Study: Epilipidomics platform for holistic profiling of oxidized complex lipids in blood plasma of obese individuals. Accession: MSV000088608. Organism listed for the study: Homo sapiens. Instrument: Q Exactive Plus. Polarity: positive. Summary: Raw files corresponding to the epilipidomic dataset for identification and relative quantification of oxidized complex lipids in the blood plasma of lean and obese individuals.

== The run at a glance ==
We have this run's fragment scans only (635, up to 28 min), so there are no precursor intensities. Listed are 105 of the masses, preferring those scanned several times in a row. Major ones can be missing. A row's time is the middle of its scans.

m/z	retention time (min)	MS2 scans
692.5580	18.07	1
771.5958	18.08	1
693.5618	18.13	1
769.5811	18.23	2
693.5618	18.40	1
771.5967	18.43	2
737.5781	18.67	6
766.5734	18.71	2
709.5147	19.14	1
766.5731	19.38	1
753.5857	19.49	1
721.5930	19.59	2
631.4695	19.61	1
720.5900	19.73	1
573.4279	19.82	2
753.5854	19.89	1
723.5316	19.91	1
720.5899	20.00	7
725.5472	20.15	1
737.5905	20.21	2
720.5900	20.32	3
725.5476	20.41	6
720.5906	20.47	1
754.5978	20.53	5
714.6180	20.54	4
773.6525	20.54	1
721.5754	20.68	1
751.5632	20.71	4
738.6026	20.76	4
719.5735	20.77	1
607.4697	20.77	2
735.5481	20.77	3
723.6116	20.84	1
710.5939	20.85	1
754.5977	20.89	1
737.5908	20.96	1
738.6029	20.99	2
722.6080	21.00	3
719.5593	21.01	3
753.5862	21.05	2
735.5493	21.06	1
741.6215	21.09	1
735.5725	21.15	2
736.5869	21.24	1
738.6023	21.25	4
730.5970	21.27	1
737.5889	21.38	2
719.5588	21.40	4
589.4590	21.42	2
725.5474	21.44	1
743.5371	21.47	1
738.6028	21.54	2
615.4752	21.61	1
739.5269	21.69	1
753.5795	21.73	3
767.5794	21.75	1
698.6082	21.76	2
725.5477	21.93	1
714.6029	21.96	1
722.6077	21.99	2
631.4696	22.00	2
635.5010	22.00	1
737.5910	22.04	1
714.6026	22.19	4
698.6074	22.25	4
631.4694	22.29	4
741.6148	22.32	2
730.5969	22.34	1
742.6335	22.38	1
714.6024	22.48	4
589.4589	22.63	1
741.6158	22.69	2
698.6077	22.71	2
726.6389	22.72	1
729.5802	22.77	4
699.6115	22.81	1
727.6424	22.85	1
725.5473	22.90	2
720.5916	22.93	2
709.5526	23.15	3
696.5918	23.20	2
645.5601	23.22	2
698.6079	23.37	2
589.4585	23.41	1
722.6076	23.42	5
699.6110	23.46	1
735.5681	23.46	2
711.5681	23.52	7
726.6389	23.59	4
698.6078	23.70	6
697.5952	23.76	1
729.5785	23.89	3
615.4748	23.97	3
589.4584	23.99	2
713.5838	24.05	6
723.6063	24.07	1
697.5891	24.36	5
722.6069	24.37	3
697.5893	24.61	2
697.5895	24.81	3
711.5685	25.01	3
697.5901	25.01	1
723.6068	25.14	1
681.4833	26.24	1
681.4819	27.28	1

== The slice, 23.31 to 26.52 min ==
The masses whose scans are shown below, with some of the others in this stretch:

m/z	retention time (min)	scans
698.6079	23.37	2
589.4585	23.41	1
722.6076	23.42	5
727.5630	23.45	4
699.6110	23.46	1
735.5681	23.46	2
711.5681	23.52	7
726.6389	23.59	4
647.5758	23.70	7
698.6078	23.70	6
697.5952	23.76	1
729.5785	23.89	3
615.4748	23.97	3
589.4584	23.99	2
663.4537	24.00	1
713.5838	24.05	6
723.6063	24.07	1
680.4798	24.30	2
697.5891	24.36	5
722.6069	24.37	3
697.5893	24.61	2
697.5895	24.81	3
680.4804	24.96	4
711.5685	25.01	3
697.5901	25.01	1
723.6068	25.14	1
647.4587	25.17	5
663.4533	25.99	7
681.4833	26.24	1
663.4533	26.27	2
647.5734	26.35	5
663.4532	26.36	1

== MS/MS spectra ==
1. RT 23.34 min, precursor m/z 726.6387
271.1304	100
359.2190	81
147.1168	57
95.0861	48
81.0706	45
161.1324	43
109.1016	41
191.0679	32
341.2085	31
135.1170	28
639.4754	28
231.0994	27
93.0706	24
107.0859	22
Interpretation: Ion formula probably C47H84NO4+. Estimated probability 0.53.
Assigned peaks:
81.0706 C6H9+
93.0706 C7H9+
95.0861 C7H11+
107.0859 C8H11+
109.1016 C8H13+

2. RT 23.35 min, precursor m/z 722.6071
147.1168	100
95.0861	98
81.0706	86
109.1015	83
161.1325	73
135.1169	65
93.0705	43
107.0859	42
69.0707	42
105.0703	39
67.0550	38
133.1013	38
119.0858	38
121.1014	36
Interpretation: Probably CE 20:4;O2, C47H76O4, as [M+NH4]+. A better scan would help confirm this. Estimated probability 0.82.
Assigned peaks:
67.0550 C5H7+
69.0707 C5H9+
81.0706 C6H9+
93.0705 C7H9+
95.0861 C7H11+
105.0703 C8H9+
107.0859 C8H11+
109.1015 C8H13+
119.0858 C9H11+

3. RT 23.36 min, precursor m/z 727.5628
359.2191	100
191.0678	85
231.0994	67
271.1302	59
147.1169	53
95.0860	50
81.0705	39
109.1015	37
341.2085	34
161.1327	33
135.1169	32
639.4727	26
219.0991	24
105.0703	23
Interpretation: Ion formula probably C47H76NaO4+. Estimated probability 0.51.
Assigned peaks:
81.0705 C6H9+
95.0860 C7H11+
105.0703 C8H9+
109.1015 C8H13+
191.0678 C9H12NaO3+
219.0991 C11H16NaO3+
231.0994 C12H16NaO3+

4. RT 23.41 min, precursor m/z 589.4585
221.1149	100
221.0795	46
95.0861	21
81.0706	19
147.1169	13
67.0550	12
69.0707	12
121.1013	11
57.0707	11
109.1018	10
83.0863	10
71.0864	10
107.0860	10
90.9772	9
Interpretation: Fragments with one fitting formula: 109.1018 C8H13+, 107.0860 C8H11+, 95.0861 C7H11+, 83.0863 C6H11+, 81.0706 C6H9+. No formula scored well. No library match.

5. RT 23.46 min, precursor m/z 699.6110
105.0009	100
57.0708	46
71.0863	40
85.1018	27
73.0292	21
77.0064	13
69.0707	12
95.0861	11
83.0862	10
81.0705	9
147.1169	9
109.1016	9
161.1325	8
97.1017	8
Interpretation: Ion formula probably C45H80NO4+. The selected precursor is its M+1 isotope peak. Estimated probability 0.76.

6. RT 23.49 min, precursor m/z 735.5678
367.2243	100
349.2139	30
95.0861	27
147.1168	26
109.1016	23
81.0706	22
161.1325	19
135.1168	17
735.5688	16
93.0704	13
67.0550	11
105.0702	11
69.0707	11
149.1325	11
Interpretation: Fragments with one fitting formula: 109.1016 C8H13+, 105.0702 C8H9+, 95.0861 C7H11+, 93.0704 C7H9+, 81.0706 C6H9+. No formula scored well. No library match.

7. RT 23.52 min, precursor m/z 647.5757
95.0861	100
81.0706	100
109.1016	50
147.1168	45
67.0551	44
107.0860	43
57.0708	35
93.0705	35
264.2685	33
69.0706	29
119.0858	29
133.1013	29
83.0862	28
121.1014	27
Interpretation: A weak lead: CE 18:3, C45H74O2, [M+H]+. Estimated probability 0.57.
Assigned peaks:
57.0708 C4H9+
67.0551 C5H7+
69.0706 C5H9+
81.0706 C6H9+
83.0862 C6H11+
93.0705 C7H9+
95.0861 C7H11+
107.0860 C8H11+
109.1016 C8H13+
119.0858 C9H11+

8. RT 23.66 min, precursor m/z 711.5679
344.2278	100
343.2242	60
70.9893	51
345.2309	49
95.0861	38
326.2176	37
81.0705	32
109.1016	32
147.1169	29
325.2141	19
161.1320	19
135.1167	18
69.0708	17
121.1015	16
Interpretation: Fragments with one fitting formula: 109.1016 C8H13+, 95.0861 C7H11+, 81.0705 C6H9+. No formula scored well. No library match.

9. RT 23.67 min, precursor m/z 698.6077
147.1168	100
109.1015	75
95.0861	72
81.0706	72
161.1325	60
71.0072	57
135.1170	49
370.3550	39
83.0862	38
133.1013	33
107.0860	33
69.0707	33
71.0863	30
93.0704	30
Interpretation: Ion C45H80NO4+, likely [M+NH4]+ of C45H76O4; structure open. Estimated probability 0.78.
Assigned peaks:
69.0707 C5H9+
71.0863 C5H11+
81.0706 C6H9+
83.0862 C6H11+
93.0704 C7H9+
95.0861 C7H11+
107.0860 C8H11+
109.1015 C8H13+

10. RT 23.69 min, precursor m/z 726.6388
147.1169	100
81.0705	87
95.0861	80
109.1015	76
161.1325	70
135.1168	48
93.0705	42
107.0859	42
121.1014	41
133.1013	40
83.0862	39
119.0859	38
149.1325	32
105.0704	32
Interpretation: Ion formula probably C47H84NO4+. Estimated probability 0.53.
Assigned peaks:
81.0705 C6H9+
83.0862 C6H11+
93.0705 C7H9+
95.0861 C7H11+
105.0704 C8H9+
107.0859 C8H11+
109.1015 C8H13+
119.0859 C9H11+
149.1325 C11H17+
Chance of each structure for C47H80O4 [M+NH4]+:
0.15 CCCCCCCCCCCCCC=CCC(CC(=O)O)C(=O)OC1CCC2(C)C(C=CC3C2CCC2(C)C(C(C)CCCC(C)C)CCC32)C1
0.85 other

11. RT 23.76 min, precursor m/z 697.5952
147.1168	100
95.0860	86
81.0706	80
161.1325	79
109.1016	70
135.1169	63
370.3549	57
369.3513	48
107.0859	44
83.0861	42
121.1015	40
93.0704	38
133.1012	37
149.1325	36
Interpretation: Fragments with one fitting formula: 109.1016 C8H13+, 107.0859 C8H11+, 95.0860 C7H11+, 93.0704 C7H9+, 83.0861 C6H11+, 81.0706 C6H9+. No formula scored well. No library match.

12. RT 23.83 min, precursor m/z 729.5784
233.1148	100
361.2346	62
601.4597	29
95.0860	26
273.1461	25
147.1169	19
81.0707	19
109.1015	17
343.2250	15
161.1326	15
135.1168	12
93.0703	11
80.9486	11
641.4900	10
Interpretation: Fragments with one fitting formula: 109.1015 C8H13+, 95.0860 C7H11+, 93.0703 C7H9+, 81.0707 C6H9+. No formula scored well. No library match.

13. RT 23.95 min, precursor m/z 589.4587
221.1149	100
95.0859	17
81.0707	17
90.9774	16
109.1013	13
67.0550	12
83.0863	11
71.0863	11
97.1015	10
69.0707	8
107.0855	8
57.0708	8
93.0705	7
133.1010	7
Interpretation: Fragments with one fitting formula: 109.1013 C8H13+, 107.0855 C8H11+, 97.1015 C7H13+, 95.0859 C7H11+, 93.0705 C7H9+, 83.0863 C6H11+, 67.0550 C5H7+. No formula scored well. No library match.

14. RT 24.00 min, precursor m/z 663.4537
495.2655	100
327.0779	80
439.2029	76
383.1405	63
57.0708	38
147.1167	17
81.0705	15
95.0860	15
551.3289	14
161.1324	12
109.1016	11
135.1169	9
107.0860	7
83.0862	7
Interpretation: The ion is C42H64O4P+.

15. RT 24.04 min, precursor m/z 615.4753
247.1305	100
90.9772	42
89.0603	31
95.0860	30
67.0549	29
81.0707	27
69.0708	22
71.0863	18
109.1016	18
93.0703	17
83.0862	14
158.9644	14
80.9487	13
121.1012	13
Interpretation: Fragments with one fitting formula: 109.1016 C8H13+, 95.0860 C7H11+, 93.0703 C7H9+, 89.0603 C4H9O2+, 83.0862 C6H11+, 67.0549 C5H7+. Commonly read as 89.0603 (polyethylene glycol unit), though other structures fit. No formula scored well. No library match.

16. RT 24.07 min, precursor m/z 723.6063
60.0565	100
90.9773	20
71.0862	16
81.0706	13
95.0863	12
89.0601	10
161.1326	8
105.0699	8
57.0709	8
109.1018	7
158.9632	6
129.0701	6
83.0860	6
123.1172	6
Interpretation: Fragments with one fitting formula: 129.0701 C10H9+, 123.1172 C9H15+, 109.1018 C8H13+, 105.0699 C8H9+, 95.0863 C7H11+, 89.0601 C4H9O2+, 83.0860 C6H11+, 81.0706 C6H9+, 71.0862 C5H11+. No formula scored well. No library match.

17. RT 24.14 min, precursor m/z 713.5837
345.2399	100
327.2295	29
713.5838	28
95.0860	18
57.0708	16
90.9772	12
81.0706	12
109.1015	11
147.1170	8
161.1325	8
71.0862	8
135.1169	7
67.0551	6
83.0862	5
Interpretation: Ion C47H78NaO3+, likely [M+Na]+ of C47H78O3; structure open.

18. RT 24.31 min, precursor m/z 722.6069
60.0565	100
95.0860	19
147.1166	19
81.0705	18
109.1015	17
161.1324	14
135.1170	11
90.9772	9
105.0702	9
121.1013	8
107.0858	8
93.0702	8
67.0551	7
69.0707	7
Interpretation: Fragments with one fitting formula: 109.1015 C8H13+, 107.0858 C8H11+, 105.0702 C8H9+, 95.0860 C7H11+, 93.0702 C7H9+, 81.0705 C6H9+. No formula scored well. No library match.

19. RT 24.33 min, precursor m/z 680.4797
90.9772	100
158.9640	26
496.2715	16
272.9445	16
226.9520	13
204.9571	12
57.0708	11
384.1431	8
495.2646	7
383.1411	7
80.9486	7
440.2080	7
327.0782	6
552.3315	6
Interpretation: Ion formula probably C42H67NO4P+. This spectrum alone may not be enough to confirm it. Some main peaks are unassigned, so the spectrum may be mixed.

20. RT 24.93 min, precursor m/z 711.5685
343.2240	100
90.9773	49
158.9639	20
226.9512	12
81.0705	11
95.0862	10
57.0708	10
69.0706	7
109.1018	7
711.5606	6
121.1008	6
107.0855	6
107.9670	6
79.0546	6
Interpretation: Fragments with one fitting formula: 109.1018 C8H13+, 107.0855 C8H11+, 95.0862 C7H11+, 81.0705 C6H9+, 79.0546 C6H7+, 69.0706 C5H9+. No formula scored well. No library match.

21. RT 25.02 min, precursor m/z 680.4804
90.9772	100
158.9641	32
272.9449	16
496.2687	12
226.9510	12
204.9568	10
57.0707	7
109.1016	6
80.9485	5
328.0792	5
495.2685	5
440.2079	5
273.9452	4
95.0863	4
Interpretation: Ion formula probably C42H67NO4P+. This ion alone may not settle the call. Some main peaks are unassigned, so the spectrum may be mixed.

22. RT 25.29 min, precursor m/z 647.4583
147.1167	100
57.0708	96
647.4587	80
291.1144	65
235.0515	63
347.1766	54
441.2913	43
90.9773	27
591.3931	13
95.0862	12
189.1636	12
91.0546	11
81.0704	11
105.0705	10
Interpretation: Ion C42H64O3P+, likely [M+H]+ of C42H63O3P; structure open.

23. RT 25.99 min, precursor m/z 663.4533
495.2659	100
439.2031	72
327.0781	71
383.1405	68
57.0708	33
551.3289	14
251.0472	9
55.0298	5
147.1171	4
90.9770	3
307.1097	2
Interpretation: The ion is C42H64O4P+.

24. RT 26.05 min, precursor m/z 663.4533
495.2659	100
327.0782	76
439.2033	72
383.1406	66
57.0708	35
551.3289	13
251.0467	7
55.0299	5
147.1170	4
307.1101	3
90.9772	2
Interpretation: The ion is C42H64O4P+.

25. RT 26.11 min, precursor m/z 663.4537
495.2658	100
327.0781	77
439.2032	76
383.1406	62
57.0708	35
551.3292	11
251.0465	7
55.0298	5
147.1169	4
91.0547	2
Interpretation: The ion is C42H64O4P+.

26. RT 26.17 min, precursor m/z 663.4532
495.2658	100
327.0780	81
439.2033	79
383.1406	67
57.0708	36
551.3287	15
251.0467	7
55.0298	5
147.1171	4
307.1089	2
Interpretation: The ion is C42H64O4P+.

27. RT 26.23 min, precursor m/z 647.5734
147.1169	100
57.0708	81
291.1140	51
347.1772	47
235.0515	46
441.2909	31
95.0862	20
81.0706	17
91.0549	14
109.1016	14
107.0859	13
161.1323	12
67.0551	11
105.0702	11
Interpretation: Ion C43H76NaO2+, likely [M+Na]+ of C43H76O2; structure open. Estimated probability 0.82.
Assigned peaks:
57.0708 C4H9+
67.0551 C5H7+
81.0706 C6H9+
91.0549 C7H7+
95.0862 C7H11+
105.0702 C8H9+
107.0859 C8H11+
109.1016 C8H13+
Chance of each structure for C43H76O2 [M+Na]+:
0.24 Cholesteryl palmitate, CCCCCCCCCCCCCCCC(=O)OC1CCC2(C)C(=CCC3C2CCC2(C)C(C(C)CCCC(C)C)CCC32)C1
0.03 CCCCCCCCCCCCCCCC(=O)OC1CCC2(C)C(=CCC3C2CCC2(C)C(CCCCCCCC)CCC32)C1
0.73 other

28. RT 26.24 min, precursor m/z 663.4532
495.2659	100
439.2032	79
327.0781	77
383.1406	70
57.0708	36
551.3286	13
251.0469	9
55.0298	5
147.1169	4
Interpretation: The ion is C42H64O4P+.

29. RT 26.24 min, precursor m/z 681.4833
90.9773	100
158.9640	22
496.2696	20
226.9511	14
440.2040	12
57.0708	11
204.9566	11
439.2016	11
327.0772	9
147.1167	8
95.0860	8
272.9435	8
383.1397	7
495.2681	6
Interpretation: Fragments with one fitting formula: 95.0860 C7H11+. No formula scored well. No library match.

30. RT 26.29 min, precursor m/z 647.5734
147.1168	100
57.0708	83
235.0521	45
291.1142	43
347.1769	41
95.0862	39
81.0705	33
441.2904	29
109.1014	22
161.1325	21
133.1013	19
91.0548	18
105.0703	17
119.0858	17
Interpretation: Ion C43H76NaO2+, likely [M+Na]+ of C43H76O2; structure open. Estimated probability 0.82.
Assigned peaks:
57.0708 C4H9+
81.0705 C6H9+
91.0548 C7H7+
95.0862 C7H11+
105.0703 C8H9+
109.1014 C8H13+
119.0858 C9H11+
Chance of each structure for C43H76O2 [M+Na]+:
0.24 Cholesteryl palmitate, CCCCCCCCCCCCCCCC(=O)OC1CCC2(C)C(=CCC3C2CCC2(C)C(C(C)CCCC(C)C)CCC32)C1
0.03 CCCCCCCCCCCCCCCC(=O)OC1CCC2(C)C(=CCC3C2CCC2(C)C(CCCCCCCC)CCC32)C1
0.73 other

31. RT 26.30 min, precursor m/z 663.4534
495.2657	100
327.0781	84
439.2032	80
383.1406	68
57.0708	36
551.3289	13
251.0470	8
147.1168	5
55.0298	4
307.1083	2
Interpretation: The ion is C42H64O4P+.

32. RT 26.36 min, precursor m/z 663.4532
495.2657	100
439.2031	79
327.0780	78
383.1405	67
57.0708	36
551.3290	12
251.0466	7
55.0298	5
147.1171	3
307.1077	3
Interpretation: The ion is C42H64O4P+.

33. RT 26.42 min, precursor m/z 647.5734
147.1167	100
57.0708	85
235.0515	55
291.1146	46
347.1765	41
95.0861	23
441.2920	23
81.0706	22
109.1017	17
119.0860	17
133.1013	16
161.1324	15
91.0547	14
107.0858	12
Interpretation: Ion C43H76NaO2+, likely [M+Na]+ of C43H76O2; structure open. Estimated probability 0.82.
Assigned peaks:
57.0708 C4H9+
81.0706 C6H9+
91.0547 C7H7+
95.0861 C7H11+
107.0858 C8H11+
109.1017 C8H13+
119.0860 C9H11+
Chance of each structure for C43H76O2 [M+Na]+:
0.24 Cholesteryl palmitate, CCCCCCCCCCCCCCCC(=O)OC1CCC2(C)C(=CCC3C2CCC2(C)C(C(C)CCCC(C)C)CCC32)C1
0.03 CCCCCCCCCCCCCCCC(=O)OC1CCC2(C)C(=CCC3C2CCC2(C)C(CCCCCCCC)CCC32)C1
0.73 other

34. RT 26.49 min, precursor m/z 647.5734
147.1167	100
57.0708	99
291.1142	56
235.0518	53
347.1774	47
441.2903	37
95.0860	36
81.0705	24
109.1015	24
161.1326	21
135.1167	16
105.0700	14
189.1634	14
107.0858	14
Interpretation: Ion C43H76NaO2+, likely [M+Na]+ of C43H76O2; structure open. Estimated probability 0.82.
Assigned peaks:
57.0708 C4H9+
81.0705 C6H9+
95.0860 C7H11+
105.0700 C8H9+
107.0858 C8H11+
109.1015 C8H13+
Chance of each structure for C43H76O2 [M+Na]+:
0.24 Cholesteryl palmitate, CCCCCCCCCCCCCCCC(=O)OC1CCC2(C)C(=CCC3C2CCC2(C)C(C(C)CCCC(C)C)CCC32)C1
0.03 CCCCCCCCCCCCCCCC(=O)OC1CCC2(C)C(=CCC3C2CCC2(C)C(CCCCCCCC)CCC32)C1
0.73 other

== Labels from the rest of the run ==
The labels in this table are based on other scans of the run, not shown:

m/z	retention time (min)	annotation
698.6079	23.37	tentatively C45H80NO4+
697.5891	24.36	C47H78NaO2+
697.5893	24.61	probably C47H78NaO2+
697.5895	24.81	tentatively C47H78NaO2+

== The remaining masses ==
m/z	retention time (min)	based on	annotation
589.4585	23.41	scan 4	no label
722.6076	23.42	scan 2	likely CE 20:4;O2, C47H76O4 [M+NH4]+
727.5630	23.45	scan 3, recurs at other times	tentatively C47H76NaO4+ (perhaps background, or a peak's tail)
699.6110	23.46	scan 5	perhaps an isotope peak of C45H80NO4+
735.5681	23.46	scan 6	no label
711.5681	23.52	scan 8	no label
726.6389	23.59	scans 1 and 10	tentatively C47H84NO4+
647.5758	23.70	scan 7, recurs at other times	tentatively CE 18:3, C45H74O2 [M+H]+ (perhaps background, or a peak's tail)
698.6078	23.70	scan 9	probably C45H76O4 [M+NH4]+
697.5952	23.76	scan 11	no label
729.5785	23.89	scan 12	no label
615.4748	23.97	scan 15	no label
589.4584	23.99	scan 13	no label
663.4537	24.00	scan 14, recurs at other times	probably C42H64O4P+ (perhaps background, or a peak's tail)
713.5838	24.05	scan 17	probably C47H78O3 [M+Na]+
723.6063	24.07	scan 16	no label
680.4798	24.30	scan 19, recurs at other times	tentatively C42H67NO4P+ (the spectrum may be mixed) (perhaps background, or a peak's tail)
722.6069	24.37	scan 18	no label
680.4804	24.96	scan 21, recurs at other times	tentatively C42H67NO4P+ (the spectrum may be mixed) (perhaps background, or a peak's tail)
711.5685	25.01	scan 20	no label
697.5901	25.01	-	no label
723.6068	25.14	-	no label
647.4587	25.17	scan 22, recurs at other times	probably C42H63O3P [M+H]+ (perhaps background, or a peak's tail)
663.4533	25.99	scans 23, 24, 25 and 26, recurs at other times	probably C42H64O4P+ (perhaps background, or a peak's tail)
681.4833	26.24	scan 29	no label
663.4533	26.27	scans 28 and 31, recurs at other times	probably C42H64O4P+ (perhaps background, or a peak's tail)
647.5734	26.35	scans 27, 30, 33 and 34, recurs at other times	probably C43H76O2 [M+Na]+ (perhaps background, or a peak's tail)
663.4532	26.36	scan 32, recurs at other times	probably C42H64O4P+ (perhaps background, or a peak's tail)